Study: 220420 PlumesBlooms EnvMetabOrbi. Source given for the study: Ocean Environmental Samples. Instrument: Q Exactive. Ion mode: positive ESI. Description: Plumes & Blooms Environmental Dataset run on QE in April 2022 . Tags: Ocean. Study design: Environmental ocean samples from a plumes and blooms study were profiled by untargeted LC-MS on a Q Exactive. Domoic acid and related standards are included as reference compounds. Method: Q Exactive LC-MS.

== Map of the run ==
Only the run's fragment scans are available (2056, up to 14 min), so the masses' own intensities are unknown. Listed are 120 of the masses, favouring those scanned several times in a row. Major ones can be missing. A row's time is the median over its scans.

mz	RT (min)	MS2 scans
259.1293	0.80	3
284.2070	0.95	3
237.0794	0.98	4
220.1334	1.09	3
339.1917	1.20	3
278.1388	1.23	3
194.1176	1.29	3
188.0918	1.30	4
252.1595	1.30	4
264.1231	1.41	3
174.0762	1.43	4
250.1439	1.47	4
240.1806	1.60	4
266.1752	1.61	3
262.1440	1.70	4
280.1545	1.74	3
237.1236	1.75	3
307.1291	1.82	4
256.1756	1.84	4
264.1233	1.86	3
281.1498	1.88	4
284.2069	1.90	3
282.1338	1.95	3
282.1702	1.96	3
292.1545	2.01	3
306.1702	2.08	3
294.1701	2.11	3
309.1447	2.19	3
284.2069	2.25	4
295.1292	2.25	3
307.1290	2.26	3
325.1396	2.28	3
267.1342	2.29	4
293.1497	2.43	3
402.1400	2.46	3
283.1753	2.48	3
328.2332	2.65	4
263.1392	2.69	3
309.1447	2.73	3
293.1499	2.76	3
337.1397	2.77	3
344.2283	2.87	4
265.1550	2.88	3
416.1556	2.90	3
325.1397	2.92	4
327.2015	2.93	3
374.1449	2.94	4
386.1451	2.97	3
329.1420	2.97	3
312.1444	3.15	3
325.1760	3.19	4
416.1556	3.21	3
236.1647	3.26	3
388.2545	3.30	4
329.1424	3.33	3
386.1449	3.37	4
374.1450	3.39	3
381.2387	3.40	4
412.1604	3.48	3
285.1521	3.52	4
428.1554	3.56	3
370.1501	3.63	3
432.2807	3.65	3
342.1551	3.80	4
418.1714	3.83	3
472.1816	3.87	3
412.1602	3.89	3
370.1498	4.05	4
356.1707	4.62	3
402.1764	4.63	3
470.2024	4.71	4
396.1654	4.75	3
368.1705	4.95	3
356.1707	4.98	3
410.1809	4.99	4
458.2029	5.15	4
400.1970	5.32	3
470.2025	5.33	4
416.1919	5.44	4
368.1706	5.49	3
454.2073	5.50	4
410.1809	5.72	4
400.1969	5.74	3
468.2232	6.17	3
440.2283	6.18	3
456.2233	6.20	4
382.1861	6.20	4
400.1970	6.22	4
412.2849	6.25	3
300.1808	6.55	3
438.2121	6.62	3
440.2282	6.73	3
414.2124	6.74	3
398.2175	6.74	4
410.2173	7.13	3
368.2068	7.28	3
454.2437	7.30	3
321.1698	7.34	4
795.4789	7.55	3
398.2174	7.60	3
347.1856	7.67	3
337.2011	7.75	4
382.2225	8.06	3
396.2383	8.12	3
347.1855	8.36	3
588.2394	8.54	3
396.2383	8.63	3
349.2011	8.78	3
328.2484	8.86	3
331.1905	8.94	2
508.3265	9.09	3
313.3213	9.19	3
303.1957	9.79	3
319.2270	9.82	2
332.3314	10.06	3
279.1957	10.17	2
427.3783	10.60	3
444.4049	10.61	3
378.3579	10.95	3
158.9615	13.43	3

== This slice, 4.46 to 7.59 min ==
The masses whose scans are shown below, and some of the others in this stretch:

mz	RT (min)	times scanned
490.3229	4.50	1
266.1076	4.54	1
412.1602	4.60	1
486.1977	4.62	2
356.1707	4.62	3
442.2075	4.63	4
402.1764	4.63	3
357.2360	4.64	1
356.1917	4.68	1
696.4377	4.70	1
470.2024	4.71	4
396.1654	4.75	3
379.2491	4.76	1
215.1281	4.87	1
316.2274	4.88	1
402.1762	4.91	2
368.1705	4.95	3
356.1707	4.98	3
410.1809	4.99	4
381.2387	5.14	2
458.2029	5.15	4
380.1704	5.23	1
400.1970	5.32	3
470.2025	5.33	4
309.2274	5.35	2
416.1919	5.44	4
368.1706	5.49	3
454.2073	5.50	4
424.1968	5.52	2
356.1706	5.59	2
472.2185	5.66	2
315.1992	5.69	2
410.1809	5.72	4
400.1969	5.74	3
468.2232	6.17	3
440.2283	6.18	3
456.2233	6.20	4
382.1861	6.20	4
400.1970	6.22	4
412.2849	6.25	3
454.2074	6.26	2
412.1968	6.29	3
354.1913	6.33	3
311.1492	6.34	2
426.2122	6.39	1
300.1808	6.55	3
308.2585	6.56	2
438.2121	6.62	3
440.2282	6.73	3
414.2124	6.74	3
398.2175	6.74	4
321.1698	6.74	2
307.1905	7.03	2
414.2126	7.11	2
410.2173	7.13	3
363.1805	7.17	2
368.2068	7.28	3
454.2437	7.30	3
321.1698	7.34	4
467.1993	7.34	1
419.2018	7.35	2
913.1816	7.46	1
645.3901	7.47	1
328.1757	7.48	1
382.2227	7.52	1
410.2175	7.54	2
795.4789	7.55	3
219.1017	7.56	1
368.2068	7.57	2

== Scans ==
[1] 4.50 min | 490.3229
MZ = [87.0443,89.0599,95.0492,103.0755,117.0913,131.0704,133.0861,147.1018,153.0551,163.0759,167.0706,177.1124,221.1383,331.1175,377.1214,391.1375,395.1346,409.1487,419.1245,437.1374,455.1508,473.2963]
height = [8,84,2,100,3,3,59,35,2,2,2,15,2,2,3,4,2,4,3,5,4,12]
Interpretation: [M+NH4]+ of C21H44O11, probably COCCOCCOCCOCCOCCOCCOCCOCCOCCOCCO. Class: Organooxygen compounds.
Ranked candidates for C21H44O11 [M+NH4]+: 0.74 COCCOCCOCCOCCOCCOCCOCCOCCOCCOCCO | 0.26 not listed

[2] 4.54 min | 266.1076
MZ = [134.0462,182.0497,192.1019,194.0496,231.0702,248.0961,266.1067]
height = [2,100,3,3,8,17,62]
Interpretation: [M+H]+ of C11H15N5OS, probably CSc1nc(NCC=C(C)CO)c2[nH]cnc2n1. Class: Imidazopyrimidines.
Ranked candidates for C11H15N5OS [M+H]+: 0.80 CSc1nc(NCC=C(C)CO)c2[nH]cnc2n1 | 0.20 not listed

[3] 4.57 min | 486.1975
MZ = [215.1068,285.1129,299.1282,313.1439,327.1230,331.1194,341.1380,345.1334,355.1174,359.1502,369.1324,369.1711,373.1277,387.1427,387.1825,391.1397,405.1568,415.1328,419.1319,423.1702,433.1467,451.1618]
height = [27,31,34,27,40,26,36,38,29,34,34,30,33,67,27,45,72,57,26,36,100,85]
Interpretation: Ion C22H32NO11+, likely [M+NH4]+ of C22H28O11; structure open.

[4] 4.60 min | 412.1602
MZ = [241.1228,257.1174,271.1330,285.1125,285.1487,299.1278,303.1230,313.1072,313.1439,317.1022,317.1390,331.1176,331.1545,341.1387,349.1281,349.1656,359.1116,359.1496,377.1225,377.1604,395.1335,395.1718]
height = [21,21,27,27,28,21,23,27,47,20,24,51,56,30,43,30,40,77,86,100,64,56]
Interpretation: Ion C19H26NO9+, likely [M+NH4]+ of C19H22O9; structure open.

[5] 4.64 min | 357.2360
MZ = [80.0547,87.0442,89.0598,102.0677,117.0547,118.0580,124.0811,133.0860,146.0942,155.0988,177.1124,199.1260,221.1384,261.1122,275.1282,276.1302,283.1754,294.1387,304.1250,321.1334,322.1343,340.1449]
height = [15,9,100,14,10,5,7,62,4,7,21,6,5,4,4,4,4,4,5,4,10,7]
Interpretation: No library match. Formula: undetermined. Small ions: 117.0547 C5H9O3+, 89.0598 C4H9O2+, 87.0442 C4H7O2+. Commonly read as 89.0598 (polyethylene glycol unit), though other structures fit.

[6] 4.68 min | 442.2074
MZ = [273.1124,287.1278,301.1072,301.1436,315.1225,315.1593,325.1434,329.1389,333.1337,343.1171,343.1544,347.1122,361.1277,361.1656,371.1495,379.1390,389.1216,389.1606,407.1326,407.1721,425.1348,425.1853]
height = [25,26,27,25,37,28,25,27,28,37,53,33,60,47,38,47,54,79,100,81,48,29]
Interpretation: Ion C21H32NO9+, likely [M+NH4]+ of C21H28O9; structure open.

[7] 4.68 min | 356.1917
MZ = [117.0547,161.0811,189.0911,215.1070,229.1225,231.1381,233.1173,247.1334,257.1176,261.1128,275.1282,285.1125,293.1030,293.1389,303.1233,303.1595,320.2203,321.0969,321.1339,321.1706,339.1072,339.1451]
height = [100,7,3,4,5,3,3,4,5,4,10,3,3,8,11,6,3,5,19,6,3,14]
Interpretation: Tentatively COC(=O)COCCOCCOCCOCCOCC(=O)OC or a related isomer (C14H26O9, [M+NH4]+).
Ranked candidates for C14H26O9 [M+NH4]+: 0.08 COC(=O)COCCOCCOCCOCCOCC(=O)OC | 0.05 O=C(O)CCOCCOCCOCCOCCOCCC(=O)O | 0.87 not listed

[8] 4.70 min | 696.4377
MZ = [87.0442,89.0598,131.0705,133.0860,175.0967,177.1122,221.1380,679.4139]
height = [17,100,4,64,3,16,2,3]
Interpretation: [M+NH4]+ of C30H62O16, probably HO-PEG15-OH, OCCOCCOCCOCCOCCOCCOCCOCCOCCOCCOCCOCCOCCOCCOCCO. Class: Organooxygen compounds.
Ranked candidates for C30H62O16 [M+NH4]+: 0.89 HO-PEG15-OH, OCCOCCOCCOCCOCCOCCOCCOCCOCCOCCOCCOCCOCCOCCOCCO | 0.11 not listed

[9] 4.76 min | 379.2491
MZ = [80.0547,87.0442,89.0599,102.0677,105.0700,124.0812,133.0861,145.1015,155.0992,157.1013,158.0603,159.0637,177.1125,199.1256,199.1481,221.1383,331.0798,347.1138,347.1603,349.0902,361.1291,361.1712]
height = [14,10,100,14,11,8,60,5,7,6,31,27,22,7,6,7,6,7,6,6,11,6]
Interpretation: Best ion formula, uncertain: C22H35O5+.

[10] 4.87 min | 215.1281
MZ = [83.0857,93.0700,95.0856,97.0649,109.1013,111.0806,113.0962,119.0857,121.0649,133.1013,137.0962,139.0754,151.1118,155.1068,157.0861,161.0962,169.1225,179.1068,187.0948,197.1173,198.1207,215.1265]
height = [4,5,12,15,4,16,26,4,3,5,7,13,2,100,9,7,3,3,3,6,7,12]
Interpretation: Tentatively 8,10-dioxoundecanoic acid, CC(=O)CC(=O)CCCCCCC(=O)O (C11H18O4, [M+H]+). Class: Keto acids and derivatives.
Ranked candidates for C11H18O4 [M+H]+: 0.59 8,10-dioxoundecanoic acid, CC(=O)CC(=O)CCCCCCC(=O)O | 0.03 6,8-dioxononyl acetate, CC(=O)CC(=O)CCCCCOC(C)=O | 0.38 not listed

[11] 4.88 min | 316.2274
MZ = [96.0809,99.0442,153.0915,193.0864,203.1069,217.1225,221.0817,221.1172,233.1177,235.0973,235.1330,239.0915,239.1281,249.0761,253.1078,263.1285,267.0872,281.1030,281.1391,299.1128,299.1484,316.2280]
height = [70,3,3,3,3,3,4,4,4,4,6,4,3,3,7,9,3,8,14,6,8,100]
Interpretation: Ion C20H30NO2+, likely [M+H]+ of C20H29NO2; structure open.

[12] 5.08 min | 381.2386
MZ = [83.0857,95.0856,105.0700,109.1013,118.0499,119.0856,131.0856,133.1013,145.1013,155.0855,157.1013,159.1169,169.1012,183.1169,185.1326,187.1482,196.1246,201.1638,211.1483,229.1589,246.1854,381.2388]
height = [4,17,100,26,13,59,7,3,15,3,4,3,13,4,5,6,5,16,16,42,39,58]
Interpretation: Ion C20H33N2O5+; neutral C20H32N2O5, RDBE 6; structure open.

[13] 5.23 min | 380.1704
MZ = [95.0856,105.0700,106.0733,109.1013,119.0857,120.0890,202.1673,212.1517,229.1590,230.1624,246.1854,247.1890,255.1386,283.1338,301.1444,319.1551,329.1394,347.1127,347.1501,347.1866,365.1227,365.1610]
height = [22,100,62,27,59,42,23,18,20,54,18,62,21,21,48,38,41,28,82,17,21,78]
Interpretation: Composition C19H26NO7+; not identified further. This ion alone may not settle the call.

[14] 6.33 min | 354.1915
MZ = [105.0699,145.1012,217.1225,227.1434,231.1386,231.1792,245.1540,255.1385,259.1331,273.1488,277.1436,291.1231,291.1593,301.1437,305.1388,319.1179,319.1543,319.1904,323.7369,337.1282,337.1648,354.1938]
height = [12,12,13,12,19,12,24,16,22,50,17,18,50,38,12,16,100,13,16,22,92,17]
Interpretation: Ion C18H28NO6+, likely [M+NH4]+ of C18H24O6; structure open.

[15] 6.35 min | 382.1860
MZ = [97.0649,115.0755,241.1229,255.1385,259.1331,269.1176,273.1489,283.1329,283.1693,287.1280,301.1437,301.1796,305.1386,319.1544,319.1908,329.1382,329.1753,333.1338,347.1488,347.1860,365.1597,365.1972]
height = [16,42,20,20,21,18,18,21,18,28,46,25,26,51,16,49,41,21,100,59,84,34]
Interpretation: Ion C19H28NO7+, likely [M+NH4]+ of C19H24O7; structure open.

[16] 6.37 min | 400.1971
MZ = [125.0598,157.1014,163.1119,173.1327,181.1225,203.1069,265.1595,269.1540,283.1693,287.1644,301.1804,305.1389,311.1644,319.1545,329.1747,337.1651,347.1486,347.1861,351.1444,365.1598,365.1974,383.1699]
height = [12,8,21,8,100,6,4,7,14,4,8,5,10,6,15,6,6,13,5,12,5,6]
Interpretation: Ion C19H30NO8+, likely [M+NH4]+ of C19H26O8; structure open.

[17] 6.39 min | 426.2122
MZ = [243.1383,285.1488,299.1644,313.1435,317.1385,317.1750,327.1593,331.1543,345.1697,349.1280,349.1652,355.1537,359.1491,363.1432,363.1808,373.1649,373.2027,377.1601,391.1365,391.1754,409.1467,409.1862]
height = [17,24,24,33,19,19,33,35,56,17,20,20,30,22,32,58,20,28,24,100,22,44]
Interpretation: Ion C21H32NO8+, likely [M+NH4]+ of C21H28O8; structure open.

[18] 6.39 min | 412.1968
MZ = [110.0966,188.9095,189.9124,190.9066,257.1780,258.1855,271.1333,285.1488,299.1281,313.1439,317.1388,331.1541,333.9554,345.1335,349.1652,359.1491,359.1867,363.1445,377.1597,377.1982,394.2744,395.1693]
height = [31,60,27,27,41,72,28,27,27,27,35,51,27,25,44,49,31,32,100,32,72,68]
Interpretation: Composition C20H30NO8+; not identified further.

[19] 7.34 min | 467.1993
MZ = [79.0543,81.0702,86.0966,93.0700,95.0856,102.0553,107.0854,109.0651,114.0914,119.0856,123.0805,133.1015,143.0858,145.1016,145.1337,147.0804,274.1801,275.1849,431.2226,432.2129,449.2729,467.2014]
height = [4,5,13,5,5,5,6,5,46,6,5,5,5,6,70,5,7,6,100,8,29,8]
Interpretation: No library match. Formula: undetermined. Neutral losses: HCl to 431.2226. Small ions: 145.1337 C7H17N2O+, 119.0856 C9H11+, 114.0914 C6H12NO+, 107.0854 C8H11+, 86.0966 C5H12N+.

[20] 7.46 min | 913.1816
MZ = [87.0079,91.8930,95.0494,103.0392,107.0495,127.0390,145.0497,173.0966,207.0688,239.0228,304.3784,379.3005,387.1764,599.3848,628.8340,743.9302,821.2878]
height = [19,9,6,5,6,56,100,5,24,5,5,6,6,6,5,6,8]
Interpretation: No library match. Formula: undetermined. Small ions: 145.0497 C6H9O4+, 127.0390 C6H7O3+, 107.0495 C7H7O+, 95.0494 C6H7O+, 87.0079 C3H3O3+.

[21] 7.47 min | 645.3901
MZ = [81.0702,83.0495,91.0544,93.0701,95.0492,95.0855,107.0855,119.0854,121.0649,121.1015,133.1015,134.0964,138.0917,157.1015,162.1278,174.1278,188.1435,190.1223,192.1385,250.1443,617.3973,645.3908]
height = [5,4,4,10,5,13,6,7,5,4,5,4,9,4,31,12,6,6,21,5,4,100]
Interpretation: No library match. Ranked ion formulas (unconfirmed): C39H53N2O6+, score 0.38. Small ions: 174.1278 C12H16N+, 162.1278 C11H16N+, 138.0917 C8H12NO+, 95.0855 C7H11+, 93.0701 C7H9+.

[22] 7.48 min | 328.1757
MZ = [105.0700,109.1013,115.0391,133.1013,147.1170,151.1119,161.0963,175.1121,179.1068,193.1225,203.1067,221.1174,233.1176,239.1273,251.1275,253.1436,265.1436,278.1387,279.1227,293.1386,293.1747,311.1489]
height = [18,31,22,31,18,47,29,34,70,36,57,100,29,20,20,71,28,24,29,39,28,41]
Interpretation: Composition C16H26NO6+; not identified further.

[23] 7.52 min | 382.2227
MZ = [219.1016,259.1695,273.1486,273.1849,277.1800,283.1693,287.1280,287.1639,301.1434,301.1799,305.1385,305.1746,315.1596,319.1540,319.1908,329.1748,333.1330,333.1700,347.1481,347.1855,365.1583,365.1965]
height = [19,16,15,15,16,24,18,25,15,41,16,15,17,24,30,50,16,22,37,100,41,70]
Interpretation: Ion C20H32NO6+, likely [M+NH4]+ of C20H28O6; structure open.

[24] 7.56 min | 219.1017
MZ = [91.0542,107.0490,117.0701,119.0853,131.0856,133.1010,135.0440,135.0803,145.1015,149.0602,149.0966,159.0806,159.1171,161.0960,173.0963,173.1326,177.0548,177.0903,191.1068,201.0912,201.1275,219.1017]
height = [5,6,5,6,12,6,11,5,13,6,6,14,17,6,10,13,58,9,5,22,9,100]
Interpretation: Composition C13H15O3+; not identified further.

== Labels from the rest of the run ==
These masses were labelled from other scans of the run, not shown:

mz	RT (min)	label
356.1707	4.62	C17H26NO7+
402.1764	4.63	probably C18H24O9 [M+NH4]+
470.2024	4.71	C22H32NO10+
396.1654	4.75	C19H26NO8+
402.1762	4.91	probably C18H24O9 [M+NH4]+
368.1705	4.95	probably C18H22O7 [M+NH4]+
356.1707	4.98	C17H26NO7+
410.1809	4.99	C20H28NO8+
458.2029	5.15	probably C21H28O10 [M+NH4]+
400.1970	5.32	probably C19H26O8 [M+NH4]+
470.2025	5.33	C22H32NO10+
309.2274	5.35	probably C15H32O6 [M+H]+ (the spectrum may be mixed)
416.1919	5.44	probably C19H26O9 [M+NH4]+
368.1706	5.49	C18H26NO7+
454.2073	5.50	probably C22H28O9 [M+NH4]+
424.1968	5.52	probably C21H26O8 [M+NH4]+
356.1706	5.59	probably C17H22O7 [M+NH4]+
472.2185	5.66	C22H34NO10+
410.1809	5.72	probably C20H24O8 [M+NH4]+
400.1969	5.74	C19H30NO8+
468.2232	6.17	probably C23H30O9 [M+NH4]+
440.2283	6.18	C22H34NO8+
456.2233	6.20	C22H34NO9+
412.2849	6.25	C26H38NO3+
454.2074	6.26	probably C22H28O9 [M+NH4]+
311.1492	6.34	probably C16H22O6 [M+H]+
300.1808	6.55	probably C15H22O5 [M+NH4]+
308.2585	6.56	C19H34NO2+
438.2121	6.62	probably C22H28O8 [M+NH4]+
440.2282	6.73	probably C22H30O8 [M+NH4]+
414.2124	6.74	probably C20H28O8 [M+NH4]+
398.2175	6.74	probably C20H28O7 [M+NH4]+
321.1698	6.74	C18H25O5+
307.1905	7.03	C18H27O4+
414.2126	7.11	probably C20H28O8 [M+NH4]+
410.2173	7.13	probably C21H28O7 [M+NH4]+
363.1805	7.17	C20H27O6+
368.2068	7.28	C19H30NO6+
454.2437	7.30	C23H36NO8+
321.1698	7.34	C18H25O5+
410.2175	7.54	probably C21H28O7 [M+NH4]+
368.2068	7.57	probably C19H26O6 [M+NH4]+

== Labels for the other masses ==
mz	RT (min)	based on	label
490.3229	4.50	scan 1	likely COCCOCCOCCOCCOCCOCCOCCOCCOCCOCCO, C21H44O11 [M+NH4]+, usually a lab contaminant
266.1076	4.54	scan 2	likely CSc1nc(NCC=C(C)CO)c2[nH]cnc2n1, C11H15N5OS [M+H]+
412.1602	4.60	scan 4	probably C19H22O9 [M+NH4]+
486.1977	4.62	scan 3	probably C22H28O11 [M+NH4]+
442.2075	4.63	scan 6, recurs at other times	probably C21H28O9 [M+NH4]+ (perhaps background, or a peak's tail)
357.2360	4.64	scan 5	unlabelled
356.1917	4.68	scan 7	tentatively COC(=O)COCCOCCOCCOCCOCC(=O)OC or an isomer, C14H26O9 [M+NH4]+, usually a lab contaminant
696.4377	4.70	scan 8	likely HO-PEG15-OH, C30H62O16 [M+NH4]+, usually a lab contaminant
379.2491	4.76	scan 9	tentatively C22H35O5+
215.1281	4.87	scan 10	tentatively 8,10-dioxoundecanoic acid, C11H18O4 [M+H]+
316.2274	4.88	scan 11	probably C20H29NO2 [M+H]+
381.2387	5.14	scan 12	C20H33N2O5+
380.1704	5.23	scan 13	probably C19H26NO7+
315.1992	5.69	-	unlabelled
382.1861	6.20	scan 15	probably C19H24O7 [M+NH4]+
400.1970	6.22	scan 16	probably C19H26O8 [M+NH4]+
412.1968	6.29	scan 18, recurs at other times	C20H30NO8+ (perhaps background, or a peak's tail)
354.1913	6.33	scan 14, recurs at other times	probably C18H24O6 [M+NH4]+ (perhaps background, or a peak's tail)
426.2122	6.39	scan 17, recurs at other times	probably C21H28O8 [M+NH4]+ (perhaps background, or a peak's tail)
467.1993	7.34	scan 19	unlabelled
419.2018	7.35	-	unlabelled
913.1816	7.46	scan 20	unlabelled
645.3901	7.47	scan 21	unlabelled
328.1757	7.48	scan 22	C16H26NO6+
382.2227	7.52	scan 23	probably C20H28O6 [M+NH4]+
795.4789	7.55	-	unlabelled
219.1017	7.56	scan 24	C13H15O3+